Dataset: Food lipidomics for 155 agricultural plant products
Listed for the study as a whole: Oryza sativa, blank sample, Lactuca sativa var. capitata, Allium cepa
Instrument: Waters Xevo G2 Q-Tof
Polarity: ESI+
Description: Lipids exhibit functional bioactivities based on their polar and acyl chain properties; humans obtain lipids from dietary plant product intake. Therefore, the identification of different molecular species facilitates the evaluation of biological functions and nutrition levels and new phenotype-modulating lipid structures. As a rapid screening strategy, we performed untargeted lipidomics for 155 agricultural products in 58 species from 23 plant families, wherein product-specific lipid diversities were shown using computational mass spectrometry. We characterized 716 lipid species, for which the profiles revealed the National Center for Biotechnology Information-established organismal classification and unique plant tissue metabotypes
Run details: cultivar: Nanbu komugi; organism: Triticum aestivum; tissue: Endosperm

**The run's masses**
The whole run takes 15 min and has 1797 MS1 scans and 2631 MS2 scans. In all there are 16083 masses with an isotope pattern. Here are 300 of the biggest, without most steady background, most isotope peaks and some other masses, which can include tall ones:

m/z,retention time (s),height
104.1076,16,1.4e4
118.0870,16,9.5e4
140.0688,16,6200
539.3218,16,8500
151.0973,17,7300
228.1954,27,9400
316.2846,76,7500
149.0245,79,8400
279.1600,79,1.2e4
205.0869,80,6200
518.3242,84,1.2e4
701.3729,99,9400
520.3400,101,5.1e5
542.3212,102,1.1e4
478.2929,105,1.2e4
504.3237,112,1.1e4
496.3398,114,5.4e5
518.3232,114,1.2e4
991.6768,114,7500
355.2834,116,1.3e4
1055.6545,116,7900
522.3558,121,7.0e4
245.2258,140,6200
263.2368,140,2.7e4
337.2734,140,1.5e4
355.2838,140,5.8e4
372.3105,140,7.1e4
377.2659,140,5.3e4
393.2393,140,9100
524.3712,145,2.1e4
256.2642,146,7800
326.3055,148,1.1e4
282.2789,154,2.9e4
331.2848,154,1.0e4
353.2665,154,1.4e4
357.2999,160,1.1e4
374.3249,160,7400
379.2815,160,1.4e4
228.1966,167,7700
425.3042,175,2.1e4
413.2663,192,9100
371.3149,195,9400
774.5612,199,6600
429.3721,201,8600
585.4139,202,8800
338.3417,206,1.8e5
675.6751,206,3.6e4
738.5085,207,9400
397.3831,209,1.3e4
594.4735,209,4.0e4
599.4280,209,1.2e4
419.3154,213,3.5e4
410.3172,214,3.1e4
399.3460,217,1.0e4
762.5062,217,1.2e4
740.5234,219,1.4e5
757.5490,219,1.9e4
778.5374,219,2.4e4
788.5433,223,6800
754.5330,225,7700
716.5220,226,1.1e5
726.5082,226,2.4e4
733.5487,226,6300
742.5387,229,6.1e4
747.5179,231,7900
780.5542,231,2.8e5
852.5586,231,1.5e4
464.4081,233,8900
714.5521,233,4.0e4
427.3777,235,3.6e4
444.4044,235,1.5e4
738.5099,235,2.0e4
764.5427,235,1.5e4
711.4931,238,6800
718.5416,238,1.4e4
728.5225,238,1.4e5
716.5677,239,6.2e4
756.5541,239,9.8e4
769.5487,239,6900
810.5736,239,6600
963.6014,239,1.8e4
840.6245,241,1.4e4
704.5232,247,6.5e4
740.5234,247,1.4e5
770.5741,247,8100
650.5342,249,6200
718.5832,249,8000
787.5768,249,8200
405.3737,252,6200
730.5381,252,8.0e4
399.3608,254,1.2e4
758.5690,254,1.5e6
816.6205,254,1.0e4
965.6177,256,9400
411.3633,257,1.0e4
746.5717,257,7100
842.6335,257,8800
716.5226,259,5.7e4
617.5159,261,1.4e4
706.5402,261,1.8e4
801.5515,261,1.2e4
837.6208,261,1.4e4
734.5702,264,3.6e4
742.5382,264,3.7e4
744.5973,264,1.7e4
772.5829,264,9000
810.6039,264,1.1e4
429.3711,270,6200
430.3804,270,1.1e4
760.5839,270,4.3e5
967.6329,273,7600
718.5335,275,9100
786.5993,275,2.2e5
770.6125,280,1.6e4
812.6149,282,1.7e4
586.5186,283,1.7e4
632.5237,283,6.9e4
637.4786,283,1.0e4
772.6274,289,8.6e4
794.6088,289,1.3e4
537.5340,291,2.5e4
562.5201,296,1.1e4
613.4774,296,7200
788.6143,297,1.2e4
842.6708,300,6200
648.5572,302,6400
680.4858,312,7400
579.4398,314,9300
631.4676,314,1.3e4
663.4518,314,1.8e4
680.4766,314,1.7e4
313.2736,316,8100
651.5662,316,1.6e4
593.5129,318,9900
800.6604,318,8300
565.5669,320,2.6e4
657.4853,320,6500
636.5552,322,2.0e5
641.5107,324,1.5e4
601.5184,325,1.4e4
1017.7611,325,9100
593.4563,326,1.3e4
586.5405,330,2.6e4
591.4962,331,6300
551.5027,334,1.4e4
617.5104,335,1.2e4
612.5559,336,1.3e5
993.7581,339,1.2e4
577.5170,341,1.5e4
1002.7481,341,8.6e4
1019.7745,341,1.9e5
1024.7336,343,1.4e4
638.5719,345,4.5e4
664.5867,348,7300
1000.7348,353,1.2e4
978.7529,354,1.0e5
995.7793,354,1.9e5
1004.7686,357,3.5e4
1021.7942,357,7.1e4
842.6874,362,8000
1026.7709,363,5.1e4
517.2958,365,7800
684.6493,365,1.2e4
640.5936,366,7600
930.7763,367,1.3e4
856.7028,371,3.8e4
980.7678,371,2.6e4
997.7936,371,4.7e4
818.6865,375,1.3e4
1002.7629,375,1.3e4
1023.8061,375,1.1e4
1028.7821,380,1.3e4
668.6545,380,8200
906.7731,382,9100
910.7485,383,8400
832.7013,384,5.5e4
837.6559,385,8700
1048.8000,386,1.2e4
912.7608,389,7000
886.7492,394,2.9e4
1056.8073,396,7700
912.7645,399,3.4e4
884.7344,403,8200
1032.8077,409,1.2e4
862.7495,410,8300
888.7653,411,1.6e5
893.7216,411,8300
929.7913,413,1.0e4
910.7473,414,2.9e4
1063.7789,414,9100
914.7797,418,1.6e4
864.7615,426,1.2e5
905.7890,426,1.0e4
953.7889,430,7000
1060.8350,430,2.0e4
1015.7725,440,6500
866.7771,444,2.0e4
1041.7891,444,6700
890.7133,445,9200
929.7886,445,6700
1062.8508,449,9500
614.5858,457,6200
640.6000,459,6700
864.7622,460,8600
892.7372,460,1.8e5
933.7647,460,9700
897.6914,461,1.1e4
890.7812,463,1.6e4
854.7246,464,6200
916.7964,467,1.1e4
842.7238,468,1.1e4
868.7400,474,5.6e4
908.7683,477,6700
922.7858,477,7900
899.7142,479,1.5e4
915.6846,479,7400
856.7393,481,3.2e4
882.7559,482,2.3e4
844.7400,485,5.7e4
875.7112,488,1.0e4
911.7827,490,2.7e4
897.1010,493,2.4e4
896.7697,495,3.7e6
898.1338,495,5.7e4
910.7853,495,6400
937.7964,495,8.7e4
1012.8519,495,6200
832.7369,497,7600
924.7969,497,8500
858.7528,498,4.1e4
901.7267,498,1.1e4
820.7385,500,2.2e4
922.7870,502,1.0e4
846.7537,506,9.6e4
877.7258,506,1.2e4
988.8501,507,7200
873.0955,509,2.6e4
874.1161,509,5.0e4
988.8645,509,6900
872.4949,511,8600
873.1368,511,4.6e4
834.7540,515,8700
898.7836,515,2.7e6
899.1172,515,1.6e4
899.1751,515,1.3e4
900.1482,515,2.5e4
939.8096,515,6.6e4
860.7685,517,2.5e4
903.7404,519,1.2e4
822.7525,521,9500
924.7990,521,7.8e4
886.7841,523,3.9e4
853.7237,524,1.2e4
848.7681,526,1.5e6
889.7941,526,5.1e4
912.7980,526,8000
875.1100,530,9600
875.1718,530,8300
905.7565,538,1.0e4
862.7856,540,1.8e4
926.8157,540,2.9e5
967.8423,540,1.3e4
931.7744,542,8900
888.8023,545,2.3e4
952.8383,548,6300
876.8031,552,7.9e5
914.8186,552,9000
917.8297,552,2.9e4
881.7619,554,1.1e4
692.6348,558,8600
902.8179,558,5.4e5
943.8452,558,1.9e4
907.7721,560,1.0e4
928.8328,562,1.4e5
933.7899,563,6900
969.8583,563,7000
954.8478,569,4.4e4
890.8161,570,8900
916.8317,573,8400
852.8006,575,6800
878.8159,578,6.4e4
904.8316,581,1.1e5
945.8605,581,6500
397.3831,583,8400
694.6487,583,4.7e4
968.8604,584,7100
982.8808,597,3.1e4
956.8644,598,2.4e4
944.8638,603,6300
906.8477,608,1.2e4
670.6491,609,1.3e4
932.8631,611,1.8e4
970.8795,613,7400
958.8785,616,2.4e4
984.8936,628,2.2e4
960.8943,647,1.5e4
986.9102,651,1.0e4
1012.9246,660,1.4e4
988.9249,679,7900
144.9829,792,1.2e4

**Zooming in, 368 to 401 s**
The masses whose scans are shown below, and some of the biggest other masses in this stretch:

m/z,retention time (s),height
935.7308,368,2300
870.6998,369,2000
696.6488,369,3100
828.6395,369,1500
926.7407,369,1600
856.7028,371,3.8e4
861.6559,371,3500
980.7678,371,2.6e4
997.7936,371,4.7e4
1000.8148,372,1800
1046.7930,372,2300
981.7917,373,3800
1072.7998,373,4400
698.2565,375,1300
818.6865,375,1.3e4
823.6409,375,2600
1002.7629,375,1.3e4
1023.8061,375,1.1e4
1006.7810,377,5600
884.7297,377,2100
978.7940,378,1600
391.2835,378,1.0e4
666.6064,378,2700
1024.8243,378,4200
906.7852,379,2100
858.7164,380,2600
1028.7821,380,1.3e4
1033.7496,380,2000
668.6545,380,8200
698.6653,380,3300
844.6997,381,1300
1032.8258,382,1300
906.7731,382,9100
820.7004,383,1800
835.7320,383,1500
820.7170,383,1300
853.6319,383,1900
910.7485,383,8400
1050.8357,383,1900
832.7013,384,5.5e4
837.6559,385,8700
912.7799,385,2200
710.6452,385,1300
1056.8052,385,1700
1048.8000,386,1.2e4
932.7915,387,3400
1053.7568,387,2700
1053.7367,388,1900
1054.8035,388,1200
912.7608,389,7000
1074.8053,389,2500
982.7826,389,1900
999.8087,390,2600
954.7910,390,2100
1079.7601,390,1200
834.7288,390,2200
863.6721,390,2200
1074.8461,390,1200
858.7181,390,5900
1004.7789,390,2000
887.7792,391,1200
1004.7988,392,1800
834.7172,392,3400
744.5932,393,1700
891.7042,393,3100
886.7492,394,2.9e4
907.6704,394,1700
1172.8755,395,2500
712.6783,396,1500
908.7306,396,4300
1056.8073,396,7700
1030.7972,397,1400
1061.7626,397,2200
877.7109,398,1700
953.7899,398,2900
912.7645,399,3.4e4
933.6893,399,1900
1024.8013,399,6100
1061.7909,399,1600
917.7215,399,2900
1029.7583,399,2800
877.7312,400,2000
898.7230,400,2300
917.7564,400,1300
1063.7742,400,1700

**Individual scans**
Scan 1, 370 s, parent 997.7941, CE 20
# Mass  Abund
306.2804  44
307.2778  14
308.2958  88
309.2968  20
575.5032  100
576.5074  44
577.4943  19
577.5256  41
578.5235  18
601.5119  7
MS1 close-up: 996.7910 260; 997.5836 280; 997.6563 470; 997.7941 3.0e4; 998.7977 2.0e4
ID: Tentative composition C57H110N2O9P+. This ion alone may not settle the call. Confidence 0.76.
Fragment ions: 306.2804 = C20H36NO+ | 308.2958 = C20H38NO+ | 578.5235 = C33H73NO4P+

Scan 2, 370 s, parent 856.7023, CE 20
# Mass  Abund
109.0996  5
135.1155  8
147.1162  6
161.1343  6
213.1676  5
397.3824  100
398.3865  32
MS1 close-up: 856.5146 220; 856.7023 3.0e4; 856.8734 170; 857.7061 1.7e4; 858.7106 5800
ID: Ion C53H94NO7+, likely [M+NH4]+ of C53H90O7; structure open. Confidence 0.95. Likely class: Steroids and steroid derivatives.
Fragment ions: 135.1155 = C10H15+ | 147.1162 = C11H15+ | 397.3824 = C29H49+

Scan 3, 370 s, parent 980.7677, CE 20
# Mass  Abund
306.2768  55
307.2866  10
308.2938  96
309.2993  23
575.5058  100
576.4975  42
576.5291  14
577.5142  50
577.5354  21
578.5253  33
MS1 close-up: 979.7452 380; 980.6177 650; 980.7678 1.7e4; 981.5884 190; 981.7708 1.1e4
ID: Ion C57H107NO9P+, likely [M+H]+ of C57H106NO9P; structure open. Confidence 0.91. Likely class: Glycerophospholipids.
Structure candidates for C57H106NO9P [M+H]+, most likely first: CCCCCC=CCC=CCCCCCCCC(=O)NCCOP(=O)(O)OCC(COC(=O)CCCCCCCCCCCCCCC)OC(=O)CCCCCCCC=CCCCCCCCC 0.09 | CCCC=CCC=CCCCCCCCC(=O)OC(COC(=O)CCCCCCCCCCCCCCCCC)COP(=O)(O)OCCNC(=O)CCCCCCCCCC=CCCCCCC 0.06 | none of these 0.85
Fragment ions: 306.2768 = C20H36NO+ | 308.2938 = C20H38NO+ | 575.5058 = C37H67O4+ | 576.4975 = C36H66NO4+

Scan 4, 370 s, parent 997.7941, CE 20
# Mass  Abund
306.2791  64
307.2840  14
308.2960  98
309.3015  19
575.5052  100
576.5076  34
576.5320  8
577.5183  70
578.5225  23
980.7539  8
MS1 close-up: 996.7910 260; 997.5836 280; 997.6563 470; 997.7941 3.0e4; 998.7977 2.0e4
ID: Elutes with scan 3, and together they fit one molecule, C57H106NO9P, as [M+H]+ there and [M+NH4]+ here. So this ion is probably C57H110N2O9P+.
Fragment ions: 306.2791 = C20H36NO+ | 308.2960 = C20H38NO+ | 576.5320 = C37H70NO3+

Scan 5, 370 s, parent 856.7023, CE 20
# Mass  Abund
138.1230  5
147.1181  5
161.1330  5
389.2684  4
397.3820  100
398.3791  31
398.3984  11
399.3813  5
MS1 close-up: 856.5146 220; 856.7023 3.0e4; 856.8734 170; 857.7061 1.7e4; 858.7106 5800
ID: Tentative composition C53H94NO7+. Confidence 0.83. Likely class: Steroids and steroid derivatives.
Fragment ions: 147.1181 = C11H15+ | 161.1330 = C12H17+ | 389.2684 = C24H37O4+ | 397.3820 = C29H49+ | 398.3791 = C28H48N+ | 398.3984 = C25H52NO2+

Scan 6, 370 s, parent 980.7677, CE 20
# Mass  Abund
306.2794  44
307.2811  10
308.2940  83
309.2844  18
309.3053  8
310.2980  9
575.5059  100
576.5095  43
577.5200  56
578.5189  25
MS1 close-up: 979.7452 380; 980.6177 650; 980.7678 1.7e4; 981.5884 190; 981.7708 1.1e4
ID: Ion C57H107NO9P+, likely [M+H]+ of C57H106NO9P; structure open. Confidence 0.92. Likely class: Glycerophospholipids.
Structure candidates for C57H106NO9P [M+H]+, most likely first: CCCCCC=CCC=CCCCCCCCC(=O)NCCOP(=O)(O)OCC(COC(=O)CCCCCCCCCCCCCCC)OC(=O)CCCCCCCC=CCCCCCCCC 0.09 | CCCC=CCC=CCCCCCCCC(=O)OC(COC(=O)CCCCCCCCCCCCCCCCC)COP(=O)(O)OCCNC(=O)CCCCCCCCCC=CCCCCCC 0.06 | none of these 0.85
Fragment ions: 306.2794 = C20H36NO+ | 308.2940 = C20H38NO+ | 575.5059 = C37H67O4+ | 577.5200 = C37H69O4+

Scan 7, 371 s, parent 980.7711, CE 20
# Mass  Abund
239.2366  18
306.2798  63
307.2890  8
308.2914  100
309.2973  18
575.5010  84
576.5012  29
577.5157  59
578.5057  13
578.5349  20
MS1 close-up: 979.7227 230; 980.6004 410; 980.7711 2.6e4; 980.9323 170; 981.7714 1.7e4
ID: Ion formula C57H107NO9P+; adduct and structure open. Confidence 0.91. Likely class: Glycerophospholipids. This scan alone may not settle the call.
Fragment ions: 239.2366 = C16H31O+ | 306.2798 = C20H36NO+ | 575.5010 = C37H67O4+ | 576.5012 = C36H66NO4+

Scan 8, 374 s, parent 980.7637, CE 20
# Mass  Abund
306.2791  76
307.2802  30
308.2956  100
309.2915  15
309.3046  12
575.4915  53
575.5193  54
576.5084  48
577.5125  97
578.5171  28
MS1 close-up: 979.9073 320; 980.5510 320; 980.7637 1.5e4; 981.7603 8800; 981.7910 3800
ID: Ion C57H107NO9P+, likely [M+H]+ of C57H106NO9P; structure open. Confidence 0.84. Likely class: Glycerophospholipids.
Structure candidates for C57H106NO9P [M+H]+, most likely first: CCCCCC=CCC=CCCCCCCCC(=O)NCCOP(=O)(O)OCC(COC(=O)CCCCCCCCCCCCCCC)OC(=O)CCCCCCCC=CCCCCCCCC 0.09 | CCCC=CCC=CCCCCCCCC(=O)OC(COC(=O)CCCCCCCCCCCCCCCCC)COP(=O)(O)OCCNC(=O)CCCCCCCCCC=CCCCCCC 0.06 | none of these 0.85
Fragment ions: 306.2791 = C20H36NO+ | 308.2956 = C20H38NO+ | 576.5084 = C33H71NO4P+

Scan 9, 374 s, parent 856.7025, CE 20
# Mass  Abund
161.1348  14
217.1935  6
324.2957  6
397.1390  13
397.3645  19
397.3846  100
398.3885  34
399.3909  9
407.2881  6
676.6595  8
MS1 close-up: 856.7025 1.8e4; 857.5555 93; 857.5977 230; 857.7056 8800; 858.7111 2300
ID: [M+NH4]+ of C53H90O7; a weak lead is CCCCCCC=CCC=CCCCCCCCC(=O)OCC1OC(OC2CCC3(C)C(=CCC4C3CCC3(C)C(C(C)CCC(C)C(C)C)CCC43)C2)C(O)C(O)C1O or something close to it. Confidence 0.52. Likely class: Steroids and steroid derivatives.
Fragment ions: 217.1935 = C16H25+ | 397.3645 = C25H49O3+ | 397.3846 = C29H49+ | 676.6595 = C44H86NO3+

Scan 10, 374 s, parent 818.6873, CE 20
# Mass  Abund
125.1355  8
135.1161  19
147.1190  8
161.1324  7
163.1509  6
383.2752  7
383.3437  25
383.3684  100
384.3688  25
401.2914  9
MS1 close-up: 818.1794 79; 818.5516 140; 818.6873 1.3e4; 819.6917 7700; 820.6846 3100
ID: Likely CCCCCCCCCCCCCCCC(=O)OCC1OC(OC2CCC3(C)C(=CCC4C3CCC3(C)C(C(C)CCC(C)C(C)C)CCC43)C2)C(O)C(O)C1O or a close isomer (C50H88O7, [M+NH4]+). Confidence 0.74. Likely class: Steroids and steroid derivatives.
Structure candidates for C50H88O7 [M+NH4]+, most likely first: CCCCCCCCCCCCCCCC(=O)OCC1OC(OC2CCC3(C)C(=CCC4C3CCC3(C)C(C(C)CCC(C)C(C)C)CCC43)C2)C(O)C(O)C1O 0.45 | CCCCCCCCCCCCCCCCC(=O)OCC1OC(OC2CCC3(C)C(=CCC4C3CCC3(C)C(C(C)CCCC(C)C)CCC43)C2)C(O)C(O)C1O 0.05 | none of these 0.50
Fragment ions: 135.1161 = C10H15+ | 161.1324 = C12H17+ | 383.2752 = C29H35+ | 383.3684 = C28H47+ | 401.2914 = C22H41O6+

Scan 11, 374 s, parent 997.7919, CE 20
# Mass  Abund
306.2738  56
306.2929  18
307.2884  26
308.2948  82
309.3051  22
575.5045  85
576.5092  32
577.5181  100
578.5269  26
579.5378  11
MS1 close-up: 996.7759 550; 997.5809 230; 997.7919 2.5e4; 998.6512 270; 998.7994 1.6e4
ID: Comes out with scan 3, and the two masses fit one molecule, C57H106NO9P, as [M+H]+ there and [M+NH4]+ here. [M+NH4]+ of C57H106NO9P; a weak lead is CCCC=CCC=CCCCCCCCC(=O)OC(COC(=O)CCCCCCCCCCCCCCCCC)COP(=O)(O)OCCNC(=O)CCCCCCCCCC=CCCCCCC or something close to it. This ion alone may not settle the call. Confidence 0.51.
Fragment ions: 308.2948 = C20H38NO+ | 578.5269 = C33H73NO4P+

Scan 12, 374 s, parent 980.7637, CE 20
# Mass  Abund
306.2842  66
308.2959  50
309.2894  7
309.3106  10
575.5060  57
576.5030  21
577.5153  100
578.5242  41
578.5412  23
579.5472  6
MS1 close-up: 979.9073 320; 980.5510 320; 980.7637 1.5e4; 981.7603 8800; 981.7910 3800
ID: Appears at about the same time as scan 11, and together they fit one molecule, C57H106NO9P, as [M+NH4]+ there and [M+H]+ here. The ion is then C57H107NO9P+.
Structure candidates for C57H106NO9P [M+H]+, most likely first: CCCCCC=CCC=CCCCCCCCC(=O)NCCOP(=O)(O)OCC(COC(=O)CCCCCCCCCCCCCCC)OC(=O)CCCCCCCC=CCCCCCCCC 0.09 | CCCC=CCC=CCCCCCCCC(=O)OC(COC(=O)CCCCCCCCCCCCCCCCC)COP(=O)(O)OCCNC(=O)CCCCCCCCCC=CCCCCCC 0.06 | none of these 0.85
Fragment ions: 308.2959 = C20H38NO+ | 575.5060 = C37H67O4+ | 578.5242 = C33H73NO4P+

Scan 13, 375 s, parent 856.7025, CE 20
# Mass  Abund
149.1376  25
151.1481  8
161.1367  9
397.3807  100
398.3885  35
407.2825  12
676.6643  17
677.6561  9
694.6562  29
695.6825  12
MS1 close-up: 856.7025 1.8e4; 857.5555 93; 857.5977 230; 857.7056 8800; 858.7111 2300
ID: Ion C53H94NO7+, likely [M+NH4]+ of C53H90O7; structure open. Confidence 0.92. Likely class: Steroids and steroid derivatives.
Fragment ions: 151.1481 = C11H19+ | 397.3807 = C29H49+ | 676.6643 = C44H86NO3+ | 677.6561 = C48H85O+

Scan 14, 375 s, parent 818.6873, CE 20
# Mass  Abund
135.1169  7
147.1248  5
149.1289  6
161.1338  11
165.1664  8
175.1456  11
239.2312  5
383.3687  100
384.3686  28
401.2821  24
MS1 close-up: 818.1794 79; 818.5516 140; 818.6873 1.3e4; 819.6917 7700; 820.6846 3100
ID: Likely CCCCCCCCCCCCCCCC(=O)OCC1OC(OC2CCC3(C)C(=CCC4C3CCC3(C)C(C(C)CCC(C)C(C)C)CCC43)C2)C(O)C(O)C1O or a close isomer (C50H88O7, [M+NH4]+). Confidence 0.74. Likely class: Steroids and steroid derivatives.
Structure candidates for C50H88O7 [M+NH4]+, most likely first: CCCCCCCCCCCCCCCC(=O)OCC1OC(OC2CCC3(C)C(=CCC4C3CCC3(C)C(C(C)CCC(C)C(C)C)CCC43)C2)C(O)C(O)C1O 0.45 | none of these 0.55
Fragment ions: 135.1169 = C10H15+ | 161.1338 = C12H17+ | 383.3687 = C28H47+ | 401.2821 = C29H37O+

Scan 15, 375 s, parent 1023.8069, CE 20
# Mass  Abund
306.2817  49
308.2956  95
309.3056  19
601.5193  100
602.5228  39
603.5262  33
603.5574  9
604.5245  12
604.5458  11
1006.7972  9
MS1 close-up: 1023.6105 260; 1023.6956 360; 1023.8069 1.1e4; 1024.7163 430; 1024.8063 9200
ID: [M+NH4]+ of C59H108NO9P; a weak lead is CCCCC=CCCCCCCCC(=O)OC(COC(=O)CCCCCCCCCCCC=CCC=CCCCCC)COP(=O)(O)OCCNC(=O)CCCCCCCC=CCCCCCCCC or something close to it. Confidence 0.51.
Fragment ions: 306.2817 = C20H36NO+ | 308.2956 = C20H38NO+

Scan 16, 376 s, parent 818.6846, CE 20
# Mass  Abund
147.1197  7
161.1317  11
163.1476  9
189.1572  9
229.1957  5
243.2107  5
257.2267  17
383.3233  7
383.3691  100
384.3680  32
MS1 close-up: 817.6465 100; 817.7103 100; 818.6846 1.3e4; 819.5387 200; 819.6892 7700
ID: Likely CCCCCCCCCCCCCCCC(=O)OCC1OC(OC2CCC3(C)C(=CCC4C3CCC3(C)C(C(C)CCC(C)C(C)C)CCC43)C2)C(O)C(O)C1O or a close isomer (C50H88O7, [M+NH4]+). Confidence 0.90. Likely class: Steroids and steroid derivatives.
Structure candidates for C50H88O7 [M+NH4]+, most likely first: CCCCCCCCCCCCCCCC(=O)OCC1OC(OC2CCC3(C)C(=CCC4C3CCC3(C)C(C(C)CCC(C)C(C)C)CCC43)C2)C(O)C(O)C1O 0.47 | CCCCCCCCCCCCCCCC(=O)OCC1OC(OC2CCC3C(=CCC4C3CCC3(C)C(C(C)CCC(CC)C(C)C)CCC43)C2)C(O)C(O)C1O (in silico) 0.04 | CCCCCCCCCCCCCCCC(=O)OCC1OC(OC2CCC3(C)C(=CCC4C5CCC(C(C)CCC(CC)C(C)C)C5CCC43)C2)C(O)C(O)C1O (in silico) 0.04 | none of these 0.45
Fragment ions: 161.1317 = C12H17+ | 163.1476 = C12H19+ | 229.1957 = C17H25+ | 243.2107 = C18H27+ | 257.2267 = C19H29+ | 383.3691 = C28H47+

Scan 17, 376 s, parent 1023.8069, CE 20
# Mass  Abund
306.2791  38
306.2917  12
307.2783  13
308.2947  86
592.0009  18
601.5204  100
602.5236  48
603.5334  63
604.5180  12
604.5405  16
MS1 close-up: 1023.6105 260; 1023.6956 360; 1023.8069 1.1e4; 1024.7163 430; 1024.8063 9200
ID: [M+NH4]+ of C59H108NO9P; a weak lead is CCCCC=CCCCCCCCC(=O)OC(COC(=O)CCCCCCCCCCCC=CCC=CCCCCC)COP(=O)(O)OCCNC(=O)CCCCCCCC=CCCCCCCCC or something close to it. Confidence 0.51.
Fragment ions: 306.2791 = C20H36NO+ | 308.2947 = C20H38NO+ | 604.5405 = C35H75NO4P+

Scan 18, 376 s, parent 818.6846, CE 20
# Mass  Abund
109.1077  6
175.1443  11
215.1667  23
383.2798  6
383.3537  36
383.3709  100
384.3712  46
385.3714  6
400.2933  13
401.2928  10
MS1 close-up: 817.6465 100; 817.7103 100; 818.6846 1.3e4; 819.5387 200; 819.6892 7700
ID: Ion formula C50H92NO7+; adduct and structure open. This scan alone may not settle the call.

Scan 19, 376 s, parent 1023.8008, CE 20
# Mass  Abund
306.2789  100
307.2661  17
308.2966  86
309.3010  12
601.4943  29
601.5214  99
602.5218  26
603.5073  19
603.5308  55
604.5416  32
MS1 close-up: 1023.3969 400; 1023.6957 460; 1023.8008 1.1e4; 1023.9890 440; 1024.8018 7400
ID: [M+NH4]+ of C59H108NO9P; a weak lead is CCCCC=CCCCCCCCC(=O)OC(COC(=O)CCCCCCCCCCCC=CCC=CCCCCC)COP(=O)(O)OCCNC(=O)CCCCCCCC=CCCCCCCCC or something close to it. This scan alone may not settle the call. Confidence 0.50.
Fragment ions: 306.2789 = C20H36NO+ | 308.2966 = C20H38NO+ | 604.5416 = C35H75NO4P+

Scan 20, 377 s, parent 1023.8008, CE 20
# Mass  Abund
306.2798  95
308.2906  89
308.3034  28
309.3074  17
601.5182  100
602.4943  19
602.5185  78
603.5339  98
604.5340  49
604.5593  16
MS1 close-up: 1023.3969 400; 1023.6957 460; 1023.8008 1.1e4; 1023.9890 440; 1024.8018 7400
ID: [M+NH4]+ of C59H108NO9P; a weak lead is CCCCC=CCCCCCCCC(=O)OC(COC(=O)CCCCCCCCCCCC=CCC=CCCCCC)COP(=O)(O)OCCNC(=O)CCCCCCCC=CCCCCCCCC or something close to it. Confidence 0.51.
Fragment ions: 306.2798 = C20H36NO+

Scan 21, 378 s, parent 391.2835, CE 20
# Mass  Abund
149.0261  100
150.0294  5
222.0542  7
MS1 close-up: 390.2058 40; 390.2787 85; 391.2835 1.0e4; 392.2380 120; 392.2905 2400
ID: Tentative composition C24H39O4+. Much of the strong signal is not assigned to this ion.

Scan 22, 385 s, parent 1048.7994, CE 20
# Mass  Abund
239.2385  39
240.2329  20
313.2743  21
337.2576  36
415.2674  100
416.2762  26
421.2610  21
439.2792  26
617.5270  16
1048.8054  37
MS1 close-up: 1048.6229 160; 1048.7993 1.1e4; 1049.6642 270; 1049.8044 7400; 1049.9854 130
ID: Ion formula C61H110NO12+; adduct and structure open. This scan alone may not settle the call. Confidence 0.91.
Fragment ions: 239.2385 = C16H31O+ | 240.2329 = C15H30NO+ | 313.2743 = C19H37O3+ | 337.2576 = C17H37O6+ | 415.2674 = C22H39O7+ | 1048.8054 = C61H110NO12+ (precursor)

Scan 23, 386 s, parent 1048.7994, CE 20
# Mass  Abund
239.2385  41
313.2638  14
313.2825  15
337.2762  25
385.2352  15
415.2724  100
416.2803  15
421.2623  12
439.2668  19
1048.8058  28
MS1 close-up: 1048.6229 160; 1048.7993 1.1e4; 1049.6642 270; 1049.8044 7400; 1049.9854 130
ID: Ion formula C61H110NO12+; adduct and structure open. This scan alone may not settle the call. Confidence 0.91.
Fragment ions: 239.2385 = C16H31O+ | 385.2352 = C24H33O4+ | 416.2803 = C25H38NO4+ | 1048.8058 = C61H110NO12+ (precursor)

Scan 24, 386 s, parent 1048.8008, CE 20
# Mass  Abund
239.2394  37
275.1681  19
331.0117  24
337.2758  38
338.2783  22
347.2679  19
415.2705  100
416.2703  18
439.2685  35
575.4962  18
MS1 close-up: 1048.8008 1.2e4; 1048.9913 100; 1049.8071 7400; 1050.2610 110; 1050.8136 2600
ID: Ion C61H110NO12+, likely [M+NH4]+ of C61H106O12; structure open. This scan alone may not settle the call. Confidence 0.87.
Structure candidates for C61H106O12 [M+NH4]+, most likely first: CCCCCC=CCC=CCCCCCCCC(=O)OCC(COC1OC(C(=O)O)C(O)C(O)C1OC(=O)CCCCCCCC=CCC=CCCCCC)OC(=O)CCCCCCCCCCCCCCC 0.12 | CCCCCC=CCC=CCCCCCCCC(=O)OCC(COC1OC(C(=O)O)C(O)C(O)C1OC(=O)CCCCCCCCCCCCCCC)OC(=O)CCCCCCCC=CCC=CCCCCC 0.05 | none of these 0.83
Fragment ions: 337.2758 = C21H37O3+ | 415.2705 = C22H39O7+ | 439.2685 = C24H39O7+

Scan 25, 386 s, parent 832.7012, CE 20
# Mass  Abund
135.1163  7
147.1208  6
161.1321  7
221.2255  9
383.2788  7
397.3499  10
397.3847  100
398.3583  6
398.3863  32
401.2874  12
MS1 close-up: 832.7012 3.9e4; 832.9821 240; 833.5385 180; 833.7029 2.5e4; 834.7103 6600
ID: [M+NH4]+ of C51H90O7; a weak lead is Sitoindoside I, CCCCCCCCCCCCCCCC(=O)OCC1OC(OC2CCC3(C)C(=CCC4C3CCC3(C)C(C(C)CCC(CC)C(C)C)CCC43)C2)C(O)C(O)C1O or something close to it. Confidence 0.63. Likely class: Steroids and steroid derivatives.
Fragment ions: 135.1163 = C10H15+ | 161.1321 = C12H17+ | 221.2255 = C16H29+ | 383.2788 = C22H39O5+ | 397.3499 = C28H45O+ | 397.3847 = C29H49+

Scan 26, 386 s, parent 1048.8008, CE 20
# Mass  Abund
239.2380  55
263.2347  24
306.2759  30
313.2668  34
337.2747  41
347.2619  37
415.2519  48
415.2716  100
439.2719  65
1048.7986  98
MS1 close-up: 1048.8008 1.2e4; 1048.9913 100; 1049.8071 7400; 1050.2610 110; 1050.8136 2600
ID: Ion formula C61H110NO12+; adduct and structure open. This scan alone may not settle the call. Confidence 0.91.
Fragment ions: 239.2380 = C16H31O+ | 263.2347 = C18H31O+ | 337.2747 = C21H37O3+ | 415.2519 = C18H39O10+ | 1048.7986 = C61H110NO12+ (precursor)

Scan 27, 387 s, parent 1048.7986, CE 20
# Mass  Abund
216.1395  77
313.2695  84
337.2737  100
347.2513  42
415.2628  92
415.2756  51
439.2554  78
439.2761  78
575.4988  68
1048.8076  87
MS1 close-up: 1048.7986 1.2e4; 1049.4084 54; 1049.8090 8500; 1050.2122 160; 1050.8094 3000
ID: Ion formula C61H110NO12+; adduct and structure open. This scan alone may not settle the call. Confidence 0.91.
Fragment ions: 216.1395 = C14H18NO+ | 337.2737 = C21H37O3+ | 415.2628 = C29H35O2+ | 439.2554 = C20H39O10+ | 1048.8076 = C61H110NO12+ (precursor)

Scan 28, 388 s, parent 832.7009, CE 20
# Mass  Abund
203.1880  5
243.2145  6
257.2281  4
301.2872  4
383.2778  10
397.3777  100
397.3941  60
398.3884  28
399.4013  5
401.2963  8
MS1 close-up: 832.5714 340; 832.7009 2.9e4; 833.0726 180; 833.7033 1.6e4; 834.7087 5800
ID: Ion formula C51H94NO7+; adduct and structure open. Much of the strong signal is not assigned to this ion.

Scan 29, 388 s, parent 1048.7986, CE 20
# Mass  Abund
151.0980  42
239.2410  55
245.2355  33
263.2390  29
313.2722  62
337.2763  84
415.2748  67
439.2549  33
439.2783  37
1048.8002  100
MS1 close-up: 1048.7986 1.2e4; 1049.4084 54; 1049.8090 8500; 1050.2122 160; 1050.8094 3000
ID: Ion formula C61H110NO12+; adduct and structure open. This scan alone may not settle the call. Confidence 0.91.
Fragment ions: 263.2390 = C18H31O+ | 313.2722 = C19H37O3+ | 439.2549 = C20H39O10+ | 1048.8002 = C61H110NO12+ (precursor)

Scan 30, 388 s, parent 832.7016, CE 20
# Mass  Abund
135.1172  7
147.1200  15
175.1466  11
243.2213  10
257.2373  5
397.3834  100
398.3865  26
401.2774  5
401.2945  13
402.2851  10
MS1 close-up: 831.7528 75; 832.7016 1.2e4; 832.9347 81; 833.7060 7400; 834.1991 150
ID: Likely Sitoindoside I, CCCCCCCCCCCCCCCC(=O)OCC1OC(OC2CCC3(C)C(=CCC4C3CCC3(C)C(C(C)CCC(CC)C(C)C)CCC43)C2)C(O)C(O)C1O or a close isomer (C51H90O7, [M+NH4]+). Confidence 0.83. Likely class: Steroids and steroid derivatives.
Structure candidates for C51H90O7 [M+NH4]+, most likely first: Sitoindoside I, CCCCCCCCCCCCCCCC(=O)OCC1OC(OC2CCC3(C)C(=CCC4C3CCC3(C)C(C(C)CCC(CC)C(C)C)CCC43)C2)C(O)C(O)C1O 0.32 | CCC(CCC(C)C1CCC2C3CC=C4CC(OC5OC(COC(=O)CCCCCCCCCCCCC(C)C)C(O)C(O)C5O)CCC4(C)C3CCC12C)C(C)C 0.09 | CCCCCCCCCCCCCCCC(=O)OC1C(OC2CCC3(C)C(=CCC4C3CCC3(C)C(C(C)CCC(CC)C(C)C)CCC43)C2)OC(CO)C(O)C1O 0.07 | CCCCCCCCCCCCCCCC(=O)OC1C(CO)OC(OC2CCC3(C)C(=CCC4C3CCC3(C)C(C(C)CCC(CC)C(C)C)CCC43)C2)C(O)C1O 0.04 | none of these 0.48
Fragment ions: 135.1172 = C10H15+ | 397.3834 = C29H49+ | 402.2851 = C21H40NO6+

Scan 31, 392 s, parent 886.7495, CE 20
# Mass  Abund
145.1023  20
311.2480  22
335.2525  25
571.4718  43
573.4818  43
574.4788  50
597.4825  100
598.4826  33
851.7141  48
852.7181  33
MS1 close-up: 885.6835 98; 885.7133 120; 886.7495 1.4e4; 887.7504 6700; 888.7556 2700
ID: Tentative composition C55H100NO7+. Confidence 0.74. Likely class: Glycerolipids.
Fragment ions: 145.1023 = C11H13+ | 571.4718 = C37H63O4+ | 598.4826 = C38H64NO4+ | 851.7141 = C55H95O6+ (loss of H2O + NH3)

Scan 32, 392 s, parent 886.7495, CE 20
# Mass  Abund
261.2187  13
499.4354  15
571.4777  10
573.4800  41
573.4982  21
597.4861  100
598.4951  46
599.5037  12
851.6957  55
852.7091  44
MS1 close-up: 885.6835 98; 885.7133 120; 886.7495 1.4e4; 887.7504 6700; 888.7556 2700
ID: Tentative composition C55H100NO7+. This scan alone may not settle the call. Confidence 0.81.
Fragment ions: 499.4354 = C30H59O5+ | 597.4861 = C39H65O4+ | 599.5037 = C39H67O4+ | 852.7091 = C54H94NO6+

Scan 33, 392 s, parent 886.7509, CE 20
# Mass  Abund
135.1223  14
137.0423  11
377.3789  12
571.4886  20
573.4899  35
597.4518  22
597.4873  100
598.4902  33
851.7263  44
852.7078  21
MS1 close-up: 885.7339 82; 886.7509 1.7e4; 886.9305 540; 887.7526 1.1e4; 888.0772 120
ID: Tentative composition C55H100NO7+. This scan alone may not settle the call. Confidence 0.81.
Fragment ions: 377.3789 = C26H49O+ | 571.4886 = C34H67O6+ | 573.4899 = C37H65O4+ | 597.4873 = C39H65O4+ | 852.7078 = C54H94NO6+

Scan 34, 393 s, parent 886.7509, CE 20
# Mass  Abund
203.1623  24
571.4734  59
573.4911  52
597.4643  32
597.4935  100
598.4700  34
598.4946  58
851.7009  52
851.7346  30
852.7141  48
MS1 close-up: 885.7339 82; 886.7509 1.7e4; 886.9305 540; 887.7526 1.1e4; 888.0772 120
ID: Tentative composition C55H100NO7+. This scan alone may not settle the call. Confidence 0.78.
Fragment ions: 571.4734 = C37H63O4+ | 573.4911 = C37H65O4+ | 598.4700 = C34H64NO7+ | 852.7141 = C54H94NO6+

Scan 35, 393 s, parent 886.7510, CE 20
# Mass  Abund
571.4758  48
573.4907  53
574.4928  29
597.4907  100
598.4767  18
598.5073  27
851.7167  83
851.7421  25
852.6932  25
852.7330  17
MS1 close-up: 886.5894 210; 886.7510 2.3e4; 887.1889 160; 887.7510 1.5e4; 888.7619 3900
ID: Ion formula C55H100NO7+; adduct and structure open. Confidence 0.97. Likely class: Glycerolipids. This scan alone may not settle the call.
Fragment ions: 571.4758 = C37H63O4+ | 573.4907 = C37H65O4+ | 597.4907 = C39H65O4+ | 598.5073 = C35H68NO6+ | 851.7167 = C55H95O6+ (loss of H2O + NH3)

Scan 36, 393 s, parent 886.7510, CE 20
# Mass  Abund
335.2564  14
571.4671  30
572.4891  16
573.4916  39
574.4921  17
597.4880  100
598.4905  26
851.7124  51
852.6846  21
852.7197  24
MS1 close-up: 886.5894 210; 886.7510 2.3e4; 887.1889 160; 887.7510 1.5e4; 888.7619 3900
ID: Tentative composition C55H100NO7+.
Fragment ions: 335.2564 = C21H35O3+ | 572.4891 = C33H66NO6+ | 573.4916 = C37H65O4+ | 597.4880 = C39H65O4+ | 851.7124 = C55H95O6+ (loss of H2O + NH3)

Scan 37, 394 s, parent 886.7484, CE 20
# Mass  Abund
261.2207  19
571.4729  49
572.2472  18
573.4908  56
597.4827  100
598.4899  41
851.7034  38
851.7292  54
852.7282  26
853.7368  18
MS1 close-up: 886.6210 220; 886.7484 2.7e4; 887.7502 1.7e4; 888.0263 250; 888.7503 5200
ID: Tentative composition C55H100NO7+. This scan alone may not settle the call. Confidence 0.81.
Fragment ions: 261.2207 = C18H29O+ | 571.4729 = C37H63O4+ | 573.4908 = C37H65O4+ | 597.4827 = C39H65O4+

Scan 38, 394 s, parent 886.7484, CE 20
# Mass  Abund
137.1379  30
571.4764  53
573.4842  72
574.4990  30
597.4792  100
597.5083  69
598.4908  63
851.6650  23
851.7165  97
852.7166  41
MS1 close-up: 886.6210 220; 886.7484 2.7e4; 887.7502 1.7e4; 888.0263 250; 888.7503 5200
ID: Tentative composition C55H100NO7+. Confidence 0.74. Likely class: Glycerolipids.
Fragment ions: 571.4764 = C37H63O4+ | 573.4842 = C37H65O4+ | 597.5083 = C36H69O6+ | 851.7165 = C55H95O6+ (loss of H2O + NH3)

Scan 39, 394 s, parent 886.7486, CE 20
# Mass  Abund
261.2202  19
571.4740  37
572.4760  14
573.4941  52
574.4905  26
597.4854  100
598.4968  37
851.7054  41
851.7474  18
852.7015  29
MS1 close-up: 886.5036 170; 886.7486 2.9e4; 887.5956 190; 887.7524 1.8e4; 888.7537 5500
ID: Tentative composition C55H100NO7+. This scan alone may not settle the call. Confidence 0.81.
Fragment ions: 261.2202 = C18H29O+ | 571.4740 = C37H63O4+ | 597.4854 = C39H65O4+ | 851.7054 = C55H95O6+ (loss of H2O + NH3) | 852.7015 = C54H94NO6+

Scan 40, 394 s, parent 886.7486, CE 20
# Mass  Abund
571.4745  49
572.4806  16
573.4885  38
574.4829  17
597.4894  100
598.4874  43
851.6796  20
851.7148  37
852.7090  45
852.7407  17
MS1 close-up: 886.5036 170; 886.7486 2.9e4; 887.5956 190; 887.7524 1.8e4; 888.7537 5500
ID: Tentative composition C55H100NO7+. This scan alone may not settle the call. Confidence 0.81.
Fragment ions: 571.4745 = C37H63O4+ | 573.4885 = C37H65O4+ | 574.4829 = C36H64NO4+ | 597.4894 = C39H65O4+ | 598.4874 = C38H64NO4+ | 851.7148 = C55H95O6+ (loss of H2O + NH3) | 852.7090 = C54H94NO6+

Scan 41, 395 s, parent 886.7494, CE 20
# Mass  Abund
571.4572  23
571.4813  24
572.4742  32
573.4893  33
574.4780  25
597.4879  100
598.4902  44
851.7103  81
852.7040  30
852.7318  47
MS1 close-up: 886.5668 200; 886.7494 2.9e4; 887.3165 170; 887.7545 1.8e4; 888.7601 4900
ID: Tentative composition C55H100NO7+. This scan alone may not settle the call. Confidence 0.81.
Fragment ions: 571.4572 = C33H63O7+ | 573.4893 = C37H65O4+ | 597.4879 = C39H65O4+ | 851.7103 = C55H95O6+ (loss of H2O + NH3) | 852.7040 = C54H94NO6+

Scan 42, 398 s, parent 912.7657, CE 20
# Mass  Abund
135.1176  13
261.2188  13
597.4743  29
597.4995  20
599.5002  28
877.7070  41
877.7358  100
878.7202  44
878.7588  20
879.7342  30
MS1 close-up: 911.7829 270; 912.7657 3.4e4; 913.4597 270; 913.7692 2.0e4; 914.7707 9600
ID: Tentative composition C57H102NO7+.

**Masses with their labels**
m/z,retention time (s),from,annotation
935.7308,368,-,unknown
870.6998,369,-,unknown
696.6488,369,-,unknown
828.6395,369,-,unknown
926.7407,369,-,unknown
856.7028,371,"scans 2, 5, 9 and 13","tentatively CCCCCCC=CCC=CCCCCCCCC(=O)OCC1OC(OC2CCC3(C)C(=CCC4C3CCC3(C)C(C(C)CCC(C)C(C)C)CCC43)C2)C(O)C(O)C1O or an isomer, C53H90O7 [M+NH4]+"
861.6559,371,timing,probably [M+Na]+ of the molecule that gives 856.7028 (C53H90O7)
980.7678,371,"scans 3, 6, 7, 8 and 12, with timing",probably [M+H]+ of the molecule that gives 997.7936 (C57H106NO9P)
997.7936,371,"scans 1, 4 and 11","tentatively CCCC=CCC=CCCCCCCCC(=O)OC(COC(=O)CCCCCCCCCCCCCCCCC)COP(=O)(O)OCCNC(=O)CCCCCCCCCC=CCCCCCC or an isomer, C57H106NO9P [M+NH4]+"
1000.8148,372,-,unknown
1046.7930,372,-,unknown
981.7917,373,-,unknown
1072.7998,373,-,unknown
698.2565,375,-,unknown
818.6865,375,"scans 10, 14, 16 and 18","likely CCCCCCCCCCCCCCCC(=O)OCC1OC(OC2CCC3(C)C(=CCC4C3CCC3(C)C(C(C)CCC(C)C(C)C)CCC43)C2)C(O)C(O)C1O or an isomer, C50H88O7 [M+NH4]+"
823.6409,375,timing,probably [M+Na]+ of the molecule that gives 818.6865 (C50H88O7)
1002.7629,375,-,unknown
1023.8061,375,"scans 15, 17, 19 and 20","tentatively CCCCC=CCCCCCCCC(=O)OC(COC(=O)CCCCCCCCCCCC=CCC=CCCCCC)COP(=O)(O)OCCNC(=O)CCCCCCCC=CCCCCCCCC or an isomer, C59H108NO9P [M+NH4]+"
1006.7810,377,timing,probably [M+H]+ of the molecule that gives 1023.8061 (C59H108NO9P)
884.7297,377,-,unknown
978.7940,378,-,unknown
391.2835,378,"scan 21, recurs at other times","tentatively C24H39O4+ (the spectrum may be mixed) (perhaps background, or a peak's tail)"
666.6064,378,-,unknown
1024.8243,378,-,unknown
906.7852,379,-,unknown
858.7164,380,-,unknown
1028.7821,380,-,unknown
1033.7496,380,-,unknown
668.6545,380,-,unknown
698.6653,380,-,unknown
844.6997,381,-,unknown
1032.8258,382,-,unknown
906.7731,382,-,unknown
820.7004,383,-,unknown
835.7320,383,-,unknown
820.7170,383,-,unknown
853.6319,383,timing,probably [M+K]+ of the molecule that gives 832.7013 (likely Sitoindoside I or an isomer)
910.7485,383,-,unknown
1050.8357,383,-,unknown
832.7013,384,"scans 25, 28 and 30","likely Sitoindoside I or an isomer, C51H90O7 [M+NH4]+"
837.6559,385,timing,probably [M+Na]+ of the molecule that gives 832.7013 (likely Sitoindoside I or an isomer)
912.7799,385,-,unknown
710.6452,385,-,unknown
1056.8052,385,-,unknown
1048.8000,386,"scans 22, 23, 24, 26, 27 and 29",probably C61H106O12 [M+NH4]+
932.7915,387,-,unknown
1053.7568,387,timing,probably [M+Na]+ of the molecule that gives 1048.8000 (C61H106O12)
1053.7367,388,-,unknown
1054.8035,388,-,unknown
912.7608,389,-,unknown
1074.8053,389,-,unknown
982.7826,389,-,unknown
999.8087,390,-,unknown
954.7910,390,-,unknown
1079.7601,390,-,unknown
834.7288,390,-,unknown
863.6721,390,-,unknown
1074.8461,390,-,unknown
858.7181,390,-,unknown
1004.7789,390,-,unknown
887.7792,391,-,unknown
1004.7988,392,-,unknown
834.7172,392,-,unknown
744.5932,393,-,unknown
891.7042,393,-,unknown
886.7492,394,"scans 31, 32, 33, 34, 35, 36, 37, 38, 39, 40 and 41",tentatively C55H100NO7+
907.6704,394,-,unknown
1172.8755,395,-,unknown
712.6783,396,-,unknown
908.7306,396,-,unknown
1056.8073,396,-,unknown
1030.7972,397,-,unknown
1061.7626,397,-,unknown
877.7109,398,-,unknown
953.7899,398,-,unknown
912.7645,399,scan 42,"tentatively C57H102NO7+, which with 917.7215, 933.6893 and 877.7312 fits [M+NH4]+ of C57H98O7"
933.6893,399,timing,probably [M+K]+ of the molecule that gives 912.7645 (tentatively C57H98O7)
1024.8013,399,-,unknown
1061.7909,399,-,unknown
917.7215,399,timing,probably [M+Na]+ of the molecule that gives 912.7645 (tentatively C57H98O7)
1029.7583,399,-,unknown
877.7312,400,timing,probably [M+H-H2O]+ of the molecule that gives 912.7645 (tentatively C57H98O7)
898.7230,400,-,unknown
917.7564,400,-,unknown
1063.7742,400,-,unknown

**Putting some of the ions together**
- At 371 s, 2 masses probably come from one molecule, tentatively CCCC=CCC=CCCCCCCCC(=O)OC(COC(=O)CCCCCCCCCCCCCCCCC)COP(=O)(O)OCCNC(=O)CCCCCCCCCC=CCCCCCC or an isomer (C57H106NO9P): 997.7936 [M+NH4]+ and 980.7678 [M+H]+.
- At 371 s, 2 masses probably come from one molecule, tentatively CCCCCCC=CCC=CCCCCCCCC(=O)OCC1OC(OC2CCC3(C)C(=CCC4C3CCC3(C)C(C(C)CCC(C)C(C)C)CCC43)C2)C(O)C(O)C1O or an isomer (C53H90O7): 856.7028 [M+NH4]+ and 861.6559 [M+Na]+.
- At 375 s, 2 masses probably come from one molecule, likely CCCCCCCCCCCCCCCC(=O)OCC1OC(OC2CCC3(C)C(=CCC4C3CCC3(C)C(C(C)CCC(C)C(C)C)CCC43)C2)C(O)C(O)C1O or an isomer (C50H88O7): 818.6865 [M+NH4]+ and 823.6409 [M+Na]+.
- At 375 s, 2 masses probably come from one molecule, tentatively CCCCC=CCCCCCCCC(=O)OC(COC(=O)CCCCCCCCCCCC=CCC=CCCCCC)COP(=O)(O)OCCNC(=O)CCCCCCCC=CCCCCCCCC or an isomer (C59H108NO9P): 1023.8061 [M+NH4]+ and 1006.7810 [M+H]+.
- At 384 s, 3 masses probably come from one molecule, likely Sitoindoside I or an isomer (C51H90O7): 832.7013 [M+NH4]+, 837.6559 [M+Na]+ and 853.6319 [M+K]+.
- At 386 s, 2 masses probably come from one molecule, C61H106O12: 1048.8000 [M+NH4]+ and 1053.7568 [M+Na]+.
- At 399 s, 4 masses probably come from one molecule, C57H98O7: 912.7645 [M+NH4]+, 917.7215 [M+Na]+, 933.6893 [M+K]+ and 877.7312 [M+H-H2O]+.